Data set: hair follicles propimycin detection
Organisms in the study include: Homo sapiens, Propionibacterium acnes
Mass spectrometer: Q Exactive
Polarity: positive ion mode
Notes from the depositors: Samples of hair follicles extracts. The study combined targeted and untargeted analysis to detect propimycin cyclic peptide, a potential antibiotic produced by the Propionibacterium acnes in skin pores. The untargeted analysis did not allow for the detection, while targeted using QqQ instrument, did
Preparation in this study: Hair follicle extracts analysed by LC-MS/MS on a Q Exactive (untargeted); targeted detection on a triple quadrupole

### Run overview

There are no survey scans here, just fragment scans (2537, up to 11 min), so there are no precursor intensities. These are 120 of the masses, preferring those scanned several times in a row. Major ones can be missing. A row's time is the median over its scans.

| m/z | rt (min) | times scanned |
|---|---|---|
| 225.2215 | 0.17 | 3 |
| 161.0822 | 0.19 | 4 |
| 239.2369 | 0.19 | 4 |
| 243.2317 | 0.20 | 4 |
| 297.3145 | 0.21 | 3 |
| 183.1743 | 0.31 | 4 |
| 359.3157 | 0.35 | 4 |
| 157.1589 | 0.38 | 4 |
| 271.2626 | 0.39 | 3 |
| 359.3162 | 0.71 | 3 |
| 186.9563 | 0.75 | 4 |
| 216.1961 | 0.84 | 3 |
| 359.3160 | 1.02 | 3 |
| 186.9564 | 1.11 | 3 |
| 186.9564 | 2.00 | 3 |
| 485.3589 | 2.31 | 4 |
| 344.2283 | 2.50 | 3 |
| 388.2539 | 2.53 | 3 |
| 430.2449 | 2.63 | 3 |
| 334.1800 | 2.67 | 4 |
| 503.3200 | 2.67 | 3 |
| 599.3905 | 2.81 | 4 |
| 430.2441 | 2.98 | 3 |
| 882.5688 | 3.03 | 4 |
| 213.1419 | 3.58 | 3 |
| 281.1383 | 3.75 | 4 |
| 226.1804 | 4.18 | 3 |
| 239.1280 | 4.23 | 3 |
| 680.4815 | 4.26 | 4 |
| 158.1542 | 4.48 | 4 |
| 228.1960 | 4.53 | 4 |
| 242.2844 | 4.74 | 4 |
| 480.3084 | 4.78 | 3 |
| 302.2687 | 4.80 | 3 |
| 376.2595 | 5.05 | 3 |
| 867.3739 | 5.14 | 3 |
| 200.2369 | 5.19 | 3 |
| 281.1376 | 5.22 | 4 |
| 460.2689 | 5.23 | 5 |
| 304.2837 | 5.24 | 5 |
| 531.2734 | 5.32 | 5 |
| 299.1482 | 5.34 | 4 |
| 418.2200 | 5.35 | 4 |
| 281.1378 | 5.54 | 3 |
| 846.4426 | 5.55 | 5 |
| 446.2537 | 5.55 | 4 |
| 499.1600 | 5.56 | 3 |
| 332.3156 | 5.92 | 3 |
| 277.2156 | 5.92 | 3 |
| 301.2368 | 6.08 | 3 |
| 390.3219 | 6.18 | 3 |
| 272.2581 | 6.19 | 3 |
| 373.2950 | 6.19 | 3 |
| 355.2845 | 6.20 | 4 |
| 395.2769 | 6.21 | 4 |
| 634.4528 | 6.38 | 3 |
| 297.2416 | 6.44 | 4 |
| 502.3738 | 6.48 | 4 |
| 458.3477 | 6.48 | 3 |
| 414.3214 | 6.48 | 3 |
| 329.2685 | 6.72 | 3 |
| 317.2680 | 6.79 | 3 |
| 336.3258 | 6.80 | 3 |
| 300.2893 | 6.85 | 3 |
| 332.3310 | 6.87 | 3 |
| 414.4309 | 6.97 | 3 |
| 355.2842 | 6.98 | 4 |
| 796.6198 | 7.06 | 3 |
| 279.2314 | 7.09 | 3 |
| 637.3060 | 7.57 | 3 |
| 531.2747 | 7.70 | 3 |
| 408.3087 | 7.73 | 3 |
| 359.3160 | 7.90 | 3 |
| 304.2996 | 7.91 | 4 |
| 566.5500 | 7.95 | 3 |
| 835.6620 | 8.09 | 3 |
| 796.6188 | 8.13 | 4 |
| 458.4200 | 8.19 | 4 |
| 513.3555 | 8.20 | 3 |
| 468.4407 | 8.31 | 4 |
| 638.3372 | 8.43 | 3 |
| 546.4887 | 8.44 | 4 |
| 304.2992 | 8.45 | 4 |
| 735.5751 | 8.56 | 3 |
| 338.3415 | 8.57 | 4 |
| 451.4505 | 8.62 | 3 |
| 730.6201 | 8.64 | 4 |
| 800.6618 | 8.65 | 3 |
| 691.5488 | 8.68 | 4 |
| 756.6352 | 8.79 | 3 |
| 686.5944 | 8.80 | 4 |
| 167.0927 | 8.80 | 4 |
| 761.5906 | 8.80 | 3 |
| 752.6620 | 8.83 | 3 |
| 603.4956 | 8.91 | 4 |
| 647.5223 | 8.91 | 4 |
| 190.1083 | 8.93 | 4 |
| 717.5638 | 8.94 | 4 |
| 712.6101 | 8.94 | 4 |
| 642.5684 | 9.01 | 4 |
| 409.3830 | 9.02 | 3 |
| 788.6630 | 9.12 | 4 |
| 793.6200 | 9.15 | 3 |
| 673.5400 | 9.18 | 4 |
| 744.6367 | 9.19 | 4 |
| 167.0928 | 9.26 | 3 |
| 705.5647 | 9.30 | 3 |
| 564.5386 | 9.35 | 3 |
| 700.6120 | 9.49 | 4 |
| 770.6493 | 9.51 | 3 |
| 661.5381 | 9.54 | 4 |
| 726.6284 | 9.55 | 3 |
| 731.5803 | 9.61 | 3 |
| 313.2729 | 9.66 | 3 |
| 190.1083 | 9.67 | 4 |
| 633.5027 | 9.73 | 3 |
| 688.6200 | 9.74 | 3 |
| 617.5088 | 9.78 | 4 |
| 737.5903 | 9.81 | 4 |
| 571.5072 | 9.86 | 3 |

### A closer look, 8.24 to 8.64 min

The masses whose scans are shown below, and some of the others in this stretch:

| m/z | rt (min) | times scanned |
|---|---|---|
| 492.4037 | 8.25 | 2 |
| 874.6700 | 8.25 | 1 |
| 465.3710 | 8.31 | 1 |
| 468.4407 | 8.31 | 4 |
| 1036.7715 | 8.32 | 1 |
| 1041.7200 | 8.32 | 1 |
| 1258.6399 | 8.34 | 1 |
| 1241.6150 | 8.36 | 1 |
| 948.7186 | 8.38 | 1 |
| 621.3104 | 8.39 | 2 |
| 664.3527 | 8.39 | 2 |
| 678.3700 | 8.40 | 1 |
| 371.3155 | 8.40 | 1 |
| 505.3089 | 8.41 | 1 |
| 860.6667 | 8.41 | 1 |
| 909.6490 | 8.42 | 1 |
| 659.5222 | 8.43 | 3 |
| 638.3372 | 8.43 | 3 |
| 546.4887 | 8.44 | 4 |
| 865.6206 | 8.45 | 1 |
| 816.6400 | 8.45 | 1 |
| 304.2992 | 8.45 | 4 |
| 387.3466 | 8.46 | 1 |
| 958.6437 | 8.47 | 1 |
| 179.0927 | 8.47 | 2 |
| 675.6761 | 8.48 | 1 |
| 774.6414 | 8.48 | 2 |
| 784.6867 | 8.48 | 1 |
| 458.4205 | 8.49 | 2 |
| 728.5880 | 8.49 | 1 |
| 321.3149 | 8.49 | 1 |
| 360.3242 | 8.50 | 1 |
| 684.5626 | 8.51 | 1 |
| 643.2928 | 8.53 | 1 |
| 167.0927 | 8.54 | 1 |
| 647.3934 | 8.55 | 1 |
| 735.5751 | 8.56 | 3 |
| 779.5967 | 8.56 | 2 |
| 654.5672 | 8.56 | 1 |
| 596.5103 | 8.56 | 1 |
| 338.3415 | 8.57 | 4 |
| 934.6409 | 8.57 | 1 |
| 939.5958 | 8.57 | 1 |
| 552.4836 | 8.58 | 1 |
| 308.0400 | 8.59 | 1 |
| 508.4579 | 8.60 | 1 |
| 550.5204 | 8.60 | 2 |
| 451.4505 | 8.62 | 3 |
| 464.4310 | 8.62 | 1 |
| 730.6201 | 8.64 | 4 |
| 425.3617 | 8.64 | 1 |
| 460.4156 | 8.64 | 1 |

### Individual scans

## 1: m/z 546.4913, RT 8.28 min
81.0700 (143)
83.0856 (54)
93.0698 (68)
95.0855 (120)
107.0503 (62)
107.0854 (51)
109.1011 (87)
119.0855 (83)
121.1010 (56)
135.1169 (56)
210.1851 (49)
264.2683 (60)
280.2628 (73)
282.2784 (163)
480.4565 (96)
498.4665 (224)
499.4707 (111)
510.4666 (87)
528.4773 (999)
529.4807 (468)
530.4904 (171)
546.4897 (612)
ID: Tentative composition C35H64NO3+. A better scan would help confirm this. Confidence 0.69.
Assigned peaks:
  81.0700: C6H9+
  83.0856: C6H11+
  93.0698: C7H9+
  95.0855: C7H11+
  107.0854: C8H11+
  109.1011: C8H13+
  119.0855: C9H11+
  210.1851: C13H24NO+
  264.2683: C18H34N+
  280.2628: C18H34NO+
  282.2784: C18H36NO+
  480.4565: C34H58N+
  498.4665: C34H60NO+ (loss of CH4O2)
  510.4666: C35H60NO+ (loss of 2 H2O)
  528.4773: C35H62NO2+ (loss of H2O)
  546.4897: precursor

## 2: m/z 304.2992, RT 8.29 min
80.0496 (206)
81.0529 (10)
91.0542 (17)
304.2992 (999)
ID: Cetylpyridinium, CCCCCCCCCCCCCCCC[n+]1ccccc1 or a close isomer (C21H38N, [M]+). Confidence 0.96.
Assigned peaks:
  80.0496: C5H6N+
  91.0542: C7H7+
  304.2992: precursor

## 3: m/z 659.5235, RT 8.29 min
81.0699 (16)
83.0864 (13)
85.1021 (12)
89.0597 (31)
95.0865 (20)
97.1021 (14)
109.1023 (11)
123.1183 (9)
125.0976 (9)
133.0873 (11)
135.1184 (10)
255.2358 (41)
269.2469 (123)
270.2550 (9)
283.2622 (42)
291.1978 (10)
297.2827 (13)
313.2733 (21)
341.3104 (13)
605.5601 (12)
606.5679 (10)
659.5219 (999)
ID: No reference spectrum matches. No confident formula. Low-mass fragments fit 97.1021 C7H13+, 95.0865 C7H11+, 89.0597 C4H9O2+, 85.1021 C6H13+, 83.0864 C6H11+, 81.0699 C6H9+.

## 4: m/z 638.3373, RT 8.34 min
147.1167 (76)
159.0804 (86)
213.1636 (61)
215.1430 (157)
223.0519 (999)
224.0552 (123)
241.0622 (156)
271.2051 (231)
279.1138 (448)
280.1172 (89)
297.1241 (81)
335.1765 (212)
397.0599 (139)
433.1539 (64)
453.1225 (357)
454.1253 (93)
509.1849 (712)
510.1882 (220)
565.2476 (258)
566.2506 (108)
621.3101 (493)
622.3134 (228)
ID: Tentatively CC(C)(C)c1ccc(OP2OCC3(CO2)COP(=O)(Oc2ccc(C(C)(C)C)cc2C(C)(C)C)OC3)c(C(C)(C)C)c1 (C33H50O7P2, [M+NH4]+). Confidence 0.55.
Structure candidates for C33H50O7P2 [M+NH4]+, most likely first:
  CC(C)(C)c1ccc(OP2OCC3(CO2)COP(=O)(Oc2ccc(C(C)(C)C)cc2C(C)(C)C)OC3)c(C(C)(C)C)c1 0.55
  other 0.45
Assigned peaks:
  147.1167: C11H15+
  159.0804: C11H11O+
  213.1636: C16H21+
  215.1430: C15H19O+
  223.0519: C11H12O3P+
  241.0622: C11H14O4P+
  271.2051: C19H27O+
  279.1138: C15H20O3P+
  297.1241: C15H22O4P+
  397.0599: C17H19O7P2+
  433.1539: C19H31O7P2+
  453.1225: C21H27O7P2+
  509.1849: C25H35O7P2+
  565.2476: C29H43O7P2+ (loss of C4H11N)
  621.3101: C33H51O7P2+ (loss of NH3)

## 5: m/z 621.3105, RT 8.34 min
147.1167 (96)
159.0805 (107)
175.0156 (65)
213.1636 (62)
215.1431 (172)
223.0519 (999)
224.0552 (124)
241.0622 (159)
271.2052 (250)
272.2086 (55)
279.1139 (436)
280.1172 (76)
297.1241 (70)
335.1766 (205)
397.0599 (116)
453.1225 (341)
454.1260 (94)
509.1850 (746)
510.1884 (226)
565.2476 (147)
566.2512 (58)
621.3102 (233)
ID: Comes out with scan 4, and together they fit one molecule, C33H50O7P2, as [M+NH4]+ there and [M+H]+ here. So this ion is probably C33H51O7P2+.
Assigned peaks:
  147.1167: C11H15+
  159.0805: C11H11O+
  175.0156: C6H8O4P+
  213.1636: C16H21+
  215.1431: C15H19O+
  223.0519: C11H12O3P+
  241.0622: C11H14O4P+
  271.2052: C19H27O+
  279.1139: C15H20O3P+
  297.1241: C15H22O4P+
  397.0599: C17H19O7P2+
  453.1225: C21H27O7P2+
  509.1850: C25H35O7P2+
  565.2476: C29H43O7P2+ (loss of C4H8)
  621.3102: precursor

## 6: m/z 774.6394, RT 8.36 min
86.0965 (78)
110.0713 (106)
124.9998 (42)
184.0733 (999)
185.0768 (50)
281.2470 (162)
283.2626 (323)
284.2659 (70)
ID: Lipid: PC O-36:1 (C44H88NO7P, [M+H]+). Sum composition; the individual chains are not resolved.
Assigned peaks:
  86.0965: C5H12N+
  124.9998: C2H6O4P+
  184.0733: C5H15NO4P+
  281.2470: C18H33O2+
  283.2626: C18H35O2+

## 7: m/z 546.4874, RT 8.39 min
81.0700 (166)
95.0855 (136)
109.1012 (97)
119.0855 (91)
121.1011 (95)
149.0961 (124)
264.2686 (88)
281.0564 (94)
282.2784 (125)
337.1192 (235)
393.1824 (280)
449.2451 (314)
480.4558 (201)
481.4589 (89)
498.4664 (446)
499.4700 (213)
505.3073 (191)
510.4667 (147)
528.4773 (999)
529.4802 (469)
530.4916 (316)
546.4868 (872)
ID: A weak lead: Cer 35:4;O2, C35H63NO3, [M+H]+. Confidence 0.64.
Assigned peaks:
  81.0700: C6H9+
  95.0855: C7H11+
  109.1012: C8H13+
  119.0855: C9H11+
  149.0961: C10H13O+
  264.2686: C18H34N+
  282.2784: C18H36NO+
  480.4558: C34H58N+
  498.4664: C34H60NO+ (loss of CH4O2)
  510.4667: C35H60NO+ (loss of 2 H2O)
  528.4773: C35H62NO2+ (loss of H2O)
  546.4868: precursor

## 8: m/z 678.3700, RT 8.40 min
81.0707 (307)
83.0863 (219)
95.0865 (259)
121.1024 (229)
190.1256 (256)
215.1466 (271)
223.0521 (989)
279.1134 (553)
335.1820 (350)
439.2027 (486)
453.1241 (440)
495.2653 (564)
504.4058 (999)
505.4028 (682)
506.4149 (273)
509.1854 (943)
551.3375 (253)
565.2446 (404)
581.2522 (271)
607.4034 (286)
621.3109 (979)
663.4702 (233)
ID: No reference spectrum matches. No confident formula. Low-mass fragments fit 83.0863 C6H11+, 81.0707 C6H9+.

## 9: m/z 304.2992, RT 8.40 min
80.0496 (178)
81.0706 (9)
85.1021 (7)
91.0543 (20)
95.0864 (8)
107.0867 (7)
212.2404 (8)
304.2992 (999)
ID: Cetylpyridinium, CCCCCCCCCCCCCCCC[n+]1ccccc1 or a close isomer (C21H38N, [M]+). Confidence 0.95.
Assigned peaks:
  80.0496: C5H6N+
  81.0706: C6H9+
  85.1021: C6H13+
  91.0543: C7H7+
  95.0864: C7H11+
  304.2992: precursor

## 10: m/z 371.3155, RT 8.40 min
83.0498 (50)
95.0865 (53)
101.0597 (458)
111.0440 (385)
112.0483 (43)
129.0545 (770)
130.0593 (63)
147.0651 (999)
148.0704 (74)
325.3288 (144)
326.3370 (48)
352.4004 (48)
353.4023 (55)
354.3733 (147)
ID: Likely Di(2-ethylhexyl) adipate, CCCCC(CC)COC(=O)CCCCC(=O)OCC(CC)CCCC (C22H42O4, [M+H]+). Confidence 0.83.
Structure candidates for C22H42O4 [M+H]+, most likely first:
  Di(2-ethylhexyl) adipate, CCCCC(CC)COC(=O)CCCCC(=O)OCC(CC)CCCC 0.83
  other 0.17
Assigned peaks:
  83.0498: C5H7O+
  95.0865: C7H11+
  101.0597: C5H9O2+
  111.0440: C6H7O2+
  129.0545: C6H9O3+
  147.0651: C6H11O4+

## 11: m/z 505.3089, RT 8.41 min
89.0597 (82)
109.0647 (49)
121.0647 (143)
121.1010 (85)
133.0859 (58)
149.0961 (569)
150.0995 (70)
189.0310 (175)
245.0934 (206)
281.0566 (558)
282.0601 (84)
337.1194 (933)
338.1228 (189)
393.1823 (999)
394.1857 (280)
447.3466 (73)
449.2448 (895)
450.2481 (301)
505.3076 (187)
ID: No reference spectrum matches. No confident formula. Neutral losses: C4H8 to 449.2448. Low-mass fragments fit 89.0597 C4H9O2+.

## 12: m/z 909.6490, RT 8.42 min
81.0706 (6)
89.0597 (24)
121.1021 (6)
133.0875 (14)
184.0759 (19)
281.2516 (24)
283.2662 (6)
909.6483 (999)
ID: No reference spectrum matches. No confident formula. Low-mass fragments fit 89.0597 C4H9O2+, 81.0706 C6H9+.

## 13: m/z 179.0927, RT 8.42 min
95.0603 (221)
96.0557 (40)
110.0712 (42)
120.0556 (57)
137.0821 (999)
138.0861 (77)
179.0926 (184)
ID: Ion C8H11N4O+, likely [M+H]+ of C8H10N4O; structure open. Confidence 0.82.
Assigned peaks:
  95.0603: C5H7N2+ (loss of C3H4N2O)
  96.0557: C4H6N3+ (loss of C4H5NO)
  110.0712: C5H8N3+ (loss of C3H3NO)
  120.0556: C6H6N3+ (loss of C2H5NO)
  137.0821: C6H9N4+ (loss of C2H2O)
  179.0926: precursor

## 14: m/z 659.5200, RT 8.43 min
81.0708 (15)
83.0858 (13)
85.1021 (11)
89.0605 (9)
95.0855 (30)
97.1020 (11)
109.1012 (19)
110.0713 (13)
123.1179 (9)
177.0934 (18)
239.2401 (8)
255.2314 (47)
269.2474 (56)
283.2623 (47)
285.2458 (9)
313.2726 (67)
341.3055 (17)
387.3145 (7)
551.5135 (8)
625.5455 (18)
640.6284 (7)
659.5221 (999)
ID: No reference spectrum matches. Candidate ion formulas, none certain: C36H71N2O8+, score 0.09. Low-mass fragments fit 109.1012 C8H13+, 97.1020 C7H13+, 95.0855 C7H11+, 89.0605 C4H9O2+, 85.1021 C6H13+, 83.0858 C6H11+, 81.0708 C6H9+.

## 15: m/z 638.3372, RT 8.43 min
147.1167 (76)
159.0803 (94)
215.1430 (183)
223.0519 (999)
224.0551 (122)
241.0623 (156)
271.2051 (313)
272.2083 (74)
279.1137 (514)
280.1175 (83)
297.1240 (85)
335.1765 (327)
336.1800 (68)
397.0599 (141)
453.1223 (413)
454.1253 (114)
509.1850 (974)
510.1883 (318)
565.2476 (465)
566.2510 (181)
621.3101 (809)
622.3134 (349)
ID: Tentatively CC(C)(C)c1ccc(OP2OCC3(CO2)COP(=O)(Oc2ccc(C(C)(C)C)cc2C(C)(C)C)OC3)c(C(C)(C)C)c1 (C33H50O7P2, [M+NH4]+). Confidence 0.55.
Structure candidates for C33H50O7P2 [M+NH4]+, most likely first:
  CC(C)(C)c1ccc(OP2OCC3(CO2)COP(=O)(Oc2ccc(C(C)(C)C)cc2C(C)(C)C)OC3)c(C(C)(C)C)c1 0.55
  other 0.45
Assigned peaks:
  147.1167: C11H15+
  159.0803: C11H11O+
  215.1430: C15H19O+
  223.0519: C11H12O3P+
  241.0623: C11H14O4P+
  271.2051: C19H27O+
  297.1240: C15H22O4P+
  397.0599: C17H19O7P2+
  453.1223: C21H27O7P2+
  509.1850: C25H35O7P2+
  565.2476: C29H43O7P2+ (loss of C4H11N)
  621.3101: C33H51O7P2+ (loss of NH3)

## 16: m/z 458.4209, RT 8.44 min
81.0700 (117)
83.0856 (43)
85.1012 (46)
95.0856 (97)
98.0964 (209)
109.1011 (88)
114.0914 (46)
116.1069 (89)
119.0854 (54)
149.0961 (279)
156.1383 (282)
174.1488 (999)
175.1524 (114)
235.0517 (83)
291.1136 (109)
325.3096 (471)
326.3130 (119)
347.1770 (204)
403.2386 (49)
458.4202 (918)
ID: Ion C27H56NO4+, likely [M+H]+ of C27H55NO4; structure open. Confidence 0.95.
Assigned peaks:
  81.0700: C6H9+
  83.0856: C6H11+
  85.1012: C6H13+
  95.0856: C7H11+
  98.0964: C6H12N+
  109.1011: C8H13+
  114.0914: C6H12NO+
  116.1069: C6H14NO+
  119.0854: C9H11+
  149.0961: C10H13O+
  156.1383: C9H18NO+
  174.1488: C9H20NO2+
  325.3096: C21H41O2+
  458.4202: precursor

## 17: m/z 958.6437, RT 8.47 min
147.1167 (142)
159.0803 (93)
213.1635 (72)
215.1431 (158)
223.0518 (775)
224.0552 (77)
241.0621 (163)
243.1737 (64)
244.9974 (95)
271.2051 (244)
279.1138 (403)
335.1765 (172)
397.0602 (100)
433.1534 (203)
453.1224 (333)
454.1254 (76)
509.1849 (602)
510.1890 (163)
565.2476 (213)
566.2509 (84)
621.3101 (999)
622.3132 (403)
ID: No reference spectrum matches. No confident formula. Low-mass fragments fit 147.1167 C11H15+.

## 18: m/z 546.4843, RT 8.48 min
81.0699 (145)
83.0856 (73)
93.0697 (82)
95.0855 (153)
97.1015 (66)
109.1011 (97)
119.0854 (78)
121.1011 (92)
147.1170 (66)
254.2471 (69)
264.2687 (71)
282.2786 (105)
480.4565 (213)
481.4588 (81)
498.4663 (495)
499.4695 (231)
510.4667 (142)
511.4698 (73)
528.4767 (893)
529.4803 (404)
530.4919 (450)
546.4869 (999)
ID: Tentative composition C35H64NO3+. A better scan would help confirm this. Confidence 0.70.
Assigned peaks:
  81.0699: C6H9+
  83.0856: C6H11+
  93.0697: C7H9+
  95.0855: C7H11+
  97.1015: C7H13+
  109.1011: C8H13+
  119.0854: C9H11+
  147.1170: C11H15+
  254.2471: C16H32NO+
  264.2687: C18H34N+
  282.2786: C18H36NO+
  480.4565: C34H58N+
  498.4663: C34H60NO+ (loss of CH4O2)
  510.4667: C35H60NO+ (loss of 2 H2O)
  528.4767: C35H62NO2+ (loss of H2O)
  546.4869: precursor

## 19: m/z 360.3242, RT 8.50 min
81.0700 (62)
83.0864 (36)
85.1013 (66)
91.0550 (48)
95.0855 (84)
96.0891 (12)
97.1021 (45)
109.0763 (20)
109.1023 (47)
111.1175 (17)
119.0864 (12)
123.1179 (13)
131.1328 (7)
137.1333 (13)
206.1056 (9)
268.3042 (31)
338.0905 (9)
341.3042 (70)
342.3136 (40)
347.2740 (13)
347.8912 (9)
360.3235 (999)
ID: A weak lead: FA 22:1 amide, C22H43NO, [M+Na]+. This ion alone may not settle the call. Confidence 0.91.
Assigned peaks:
  81.0700: C6H9+
  83.0864: C6H11+
  85.1013: C6H13+
  91.0550: C7H7+
  95.0855: C7H11+
  97.1021: C7H13+
  111.1175: C8H15+
  119.0864: C9H11+
  137.1333: C10H17+
  342.3136: C22H41NNa+ (loss of H2O)
  360.3235: precursor

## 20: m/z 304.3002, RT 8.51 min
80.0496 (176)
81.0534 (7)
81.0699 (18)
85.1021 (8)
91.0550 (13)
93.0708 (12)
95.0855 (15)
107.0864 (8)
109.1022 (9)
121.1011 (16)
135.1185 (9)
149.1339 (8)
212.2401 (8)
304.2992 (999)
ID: Cetylpyridinium, CCCCCCCCCCCCCCCC[n+]1ccccc1 or a close isomer (C21H38N, [M]+). Confidence 0.93. Likely class: Pyridines and derivatives.
Assigned peaks:
  80.0496: C5H6N+
  81.0699: C6H9+
  85.1021: C6H13+
  91.0550: C7H7+
  93.0708: C7H9+
  95.0855: C7H11+
  107.0864: C8H11+
  304.2992: precursor

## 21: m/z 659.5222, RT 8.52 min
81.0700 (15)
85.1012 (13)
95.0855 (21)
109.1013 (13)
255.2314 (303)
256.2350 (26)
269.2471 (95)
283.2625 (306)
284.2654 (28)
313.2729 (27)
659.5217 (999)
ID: Tentative composition C39H72NaO6+.
Assigned peaks:
  81.0700: C6H9+
  85.1012: C6H13+
  95.0855: C7H11+
  109.1013: C8H13+
  255.2314: C16H31O2+
  269.2471: C17H33O2+
  283.2625: C18H35O2+
  313.2729: C19H37O3+
  659.5217: precursor

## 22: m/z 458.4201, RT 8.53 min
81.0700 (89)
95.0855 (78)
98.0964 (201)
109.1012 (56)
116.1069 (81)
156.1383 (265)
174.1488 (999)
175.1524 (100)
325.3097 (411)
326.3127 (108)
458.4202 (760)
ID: Ion formula C27H56NO4+; adduct and structure open. Confidence 0.99.
Assigned peaks:
  81.0700: C6H9+
  95.0855: C7H11+
  98.0964: C6H12N+
  109.1012: C8H13+
  116.1069: C6H14NO+
  156.1383: C9H18NO+
  174.1488: C9H20NO2+
  325.3097: C21H41O2+
  458.4202: precursor

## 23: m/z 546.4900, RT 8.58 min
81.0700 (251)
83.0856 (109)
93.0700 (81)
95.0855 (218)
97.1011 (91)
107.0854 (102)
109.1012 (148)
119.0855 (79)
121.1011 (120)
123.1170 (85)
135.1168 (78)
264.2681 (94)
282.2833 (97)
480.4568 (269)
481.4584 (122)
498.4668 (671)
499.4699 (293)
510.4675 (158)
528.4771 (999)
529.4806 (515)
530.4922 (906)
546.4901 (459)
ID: A weak lead: Cer 35:4;O2, C35H63NO3, [M+H]+. A better scan would help confirm this. Confidence 0.51.
Assigned peaks:
  81.0700: C6H9+
  83.0856: C6H11+
  93.0700: C7H9+
  95.0855: C7H11+
  97.1011: C7H13+
  107.0854: C8H11+
  109.1012: C8H13+
  119.0855: C9H11+
  264.2681: C18H34N+
  480.4568: C34H58N+
  498.4668: C34H60NO+ (loss of CH4O2)
  510.4675: C35H60NO+ (loss of 2 H2O)
  528.4771: C35H62NO2+ (loss of H2O)
  546.4901: precursor

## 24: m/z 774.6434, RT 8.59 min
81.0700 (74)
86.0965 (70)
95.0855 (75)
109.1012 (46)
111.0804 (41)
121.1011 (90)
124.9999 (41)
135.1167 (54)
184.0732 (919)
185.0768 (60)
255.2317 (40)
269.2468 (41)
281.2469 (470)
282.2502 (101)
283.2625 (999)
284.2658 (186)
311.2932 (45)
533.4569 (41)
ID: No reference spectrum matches. No confident formula. Low-mass fragments fit 95.0855 C7H11+, 86.0965 C5H12N+, 81.0700 C6H9+.

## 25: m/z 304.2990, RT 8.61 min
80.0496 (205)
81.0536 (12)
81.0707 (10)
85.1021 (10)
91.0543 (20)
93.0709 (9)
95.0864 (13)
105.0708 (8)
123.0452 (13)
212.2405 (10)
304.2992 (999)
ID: Cetylpyridinium, CCCCCCCCCCCCCCCC[n+]1ccccc1 or a close isomer (C21H38N, [M]+). Confidence 0.94.
Assigned peaks:
  80.0496: C5H6N+
  81.0707: C6H9+
  85.1021: C6H13+
  91.0543: C7H7+
  95.0864: C7H11+
  105.0708: C8H9+
  304.2992: precursor

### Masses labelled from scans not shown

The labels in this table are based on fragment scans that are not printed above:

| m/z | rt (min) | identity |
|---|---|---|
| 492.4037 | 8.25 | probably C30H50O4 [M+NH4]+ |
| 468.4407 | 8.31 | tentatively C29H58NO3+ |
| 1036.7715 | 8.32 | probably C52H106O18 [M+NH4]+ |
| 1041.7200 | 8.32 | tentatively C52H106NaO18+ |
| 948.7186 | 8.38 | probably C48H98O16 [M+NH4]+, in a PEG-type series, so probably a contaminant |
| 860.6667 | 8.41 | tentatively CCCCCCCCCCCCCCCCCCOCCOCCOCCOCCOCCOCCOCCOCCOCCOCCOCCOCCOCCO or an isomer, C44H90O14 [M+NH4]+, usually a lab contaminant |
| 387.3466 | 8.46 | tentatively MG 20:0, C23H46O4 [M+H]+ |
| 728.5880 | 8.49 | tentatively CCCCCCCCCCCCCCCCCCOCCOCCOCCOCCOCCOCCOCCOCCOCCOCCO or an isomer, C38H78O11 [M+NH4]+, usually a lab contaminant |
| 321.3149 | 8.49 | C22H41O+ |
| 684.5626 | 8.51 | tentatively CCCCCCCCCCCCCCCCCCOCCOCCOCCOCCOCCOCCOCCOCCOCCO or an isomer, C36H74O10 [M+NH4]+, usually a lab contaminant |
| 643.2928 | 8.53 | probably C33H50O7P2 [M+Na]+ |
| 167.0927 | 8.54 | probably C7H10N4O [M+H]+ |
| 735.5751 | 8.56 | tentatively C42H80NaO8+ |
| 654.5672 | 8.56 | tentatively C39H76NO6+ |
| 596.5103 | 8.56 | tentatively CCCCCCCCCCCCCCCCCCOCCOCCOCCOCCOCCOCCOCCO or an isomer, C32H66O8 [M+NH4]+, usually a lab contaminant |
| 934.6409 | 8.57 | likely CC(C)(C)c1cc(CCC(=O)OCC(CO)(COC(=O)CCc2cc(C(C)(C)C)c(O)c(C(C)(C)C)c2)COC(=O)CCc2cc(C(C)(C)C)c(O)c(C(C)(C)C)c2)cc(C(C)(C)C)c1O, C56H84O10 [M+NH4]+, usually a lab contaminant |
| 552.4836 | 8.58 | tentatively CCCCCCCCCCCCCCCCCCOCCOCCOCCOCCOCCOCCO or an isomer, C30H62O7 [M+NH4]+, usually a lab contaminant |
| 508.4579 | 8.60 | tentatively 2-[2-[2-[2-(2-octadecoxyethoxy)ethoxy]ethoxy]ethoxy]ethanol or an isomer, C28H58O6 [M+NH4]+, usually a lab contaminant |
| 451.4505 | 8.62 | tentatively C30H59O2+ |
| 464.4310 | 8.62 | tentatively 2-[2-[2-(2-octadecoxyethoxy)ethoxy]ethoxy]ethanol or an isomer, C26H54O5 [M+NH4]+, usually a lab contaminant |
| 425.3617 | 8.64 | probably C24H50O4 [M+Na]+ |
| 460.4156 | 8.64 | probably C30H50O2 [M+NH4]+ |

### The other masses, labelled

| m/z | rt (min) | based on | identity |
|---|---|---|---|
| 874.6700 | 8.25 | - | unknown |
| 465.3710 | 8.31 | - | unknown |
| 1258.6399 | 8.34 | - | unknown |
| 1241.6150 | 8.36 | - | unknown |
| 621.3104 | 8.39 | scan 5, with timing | probably [M+H]+ of the molecule that gives 638.3372 (C33H50O7P2), usually a lab contaminant |
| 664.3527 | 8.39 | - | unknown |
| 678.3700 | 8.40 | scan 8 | unknown |
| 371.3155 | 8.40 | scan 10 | likely Di(2-ethylhexyl) adipate, C22H42O4 [M+H]+, usually a lab contaminant |
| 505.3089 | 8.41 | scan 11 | unknown |
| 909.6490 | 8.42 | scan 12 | unknown |
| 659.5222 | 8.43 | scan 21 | tentatively C39H72NaO6+ |
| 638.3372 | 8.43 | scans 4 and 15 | tentatively CC(C)(C)c1ccc(OP2OCC3(CO2)COP(=O)(Oc2ccc(C(C)(C)C)cc2C(C)(C)C)OC3)c(C(C)(C)C)c1, C33H50O7P2 [M+NH4]+, usually a lab contaminant |
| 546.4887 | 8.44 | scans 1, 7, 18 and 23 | tentatively Cer 35:4;O2, C35H63NO3 [M+H]+ |
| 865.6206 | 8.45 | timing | probably [M+Na]+ of the molecule that gives 860.6667 (C44H90O14), usually a lab contaminant |
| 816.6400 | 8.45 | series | probably an ethoxylated polymer, in a series 44.026 Da apart in neutral mass |
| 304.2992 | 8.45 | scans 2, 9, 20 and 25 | Cetylpyridinium or an isomer, C21H38N [M]+, usually a lab contaminant |
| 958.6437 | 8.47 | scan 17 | unknown |
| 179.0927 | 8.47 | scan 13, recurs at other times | probably C8H10N4O [M+H]+ (perhaps background, or a peak's tail) |
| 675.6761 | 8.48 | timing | probably [2M+H]+ of the molecule that gives 360.3242 (tentatively FA 22:1 amide), usually a lab contaminant |
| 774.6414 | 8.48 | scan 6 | PC O-36:1, C44H88NO7P [M+H]+ |
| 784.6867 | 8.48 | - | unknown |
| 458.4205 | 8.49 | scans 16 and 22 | probably C27H55NO4 [M+H]+ |
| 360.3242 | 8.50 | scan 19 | tentatively FA 22:1 amide, C22H43NO [M+Na]+, usually a lab contaminant |
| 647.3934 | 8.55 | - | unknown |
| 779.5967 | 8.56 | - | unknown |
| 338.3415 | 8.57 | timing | probably [M+H]+ of the molecule that gives 360.3242 (tentatively FA 22:1 amide), usually a lab contaminant |
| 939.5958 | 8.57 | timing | probably [M+Na]+ of the molecule that gives 934.6409 (C56H84O10), usually a lab contaminant |
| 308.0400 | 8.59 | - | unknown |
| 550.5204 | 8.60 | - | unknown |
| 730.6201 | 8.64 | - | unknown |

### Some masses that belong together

- At 8.41 min, 2 masses probably come from one molecule, tentatively CCCCCCCCCCCCCCCCCCOCCOCCOCCOCCOCCOCCOCCOCCOCCOCCOCCOCCOCCO or an isomer (C44H90O14), usually a lab contaminant: 860.6667 [M+NH4]+ and 865.6206 [M+Na]+.
- At 8.43 min, 2 masses probably come from one molecule, tentatively CC(C)(C)c1ccc(OP2OCC3(CO2)COP(=O)(Oc2ccc(C(C)(C)C)cc2C(C)(C)C)OC3)c(C(C)(C)C)c1 (C33H50O7P2), usually a lab contaminant: 638.3372 [M+NH4]+ and 621.3104 [M+H]+.
- At 8.50 min, 3 masses probably come from one molecule, tentatively FA 22:1 amide (C22H43NO), usually a lab contaminant: 360.3242 [M+Na]+, 338.3415 [M+H]+ and 675.6761 [2M+H]+.
- At 8.57 min, 2 masses probably come from one molecule, likely CC(C)(C)c1cc(CCC(=O)OCC(CO)(COC(=O)CCc2cc(C(C)(C)C)c(O)c(C(C)(C)C)c2)COC(=O)CCc2cc(C(C)(C)C)c(O)c(C(C)(C)C)c2)cc(C(C)(C)C)c1O (C56H84O10), usually a lab contaminant: 934.6409 [M+NH4]+ and 939.5958 [M+Na]+.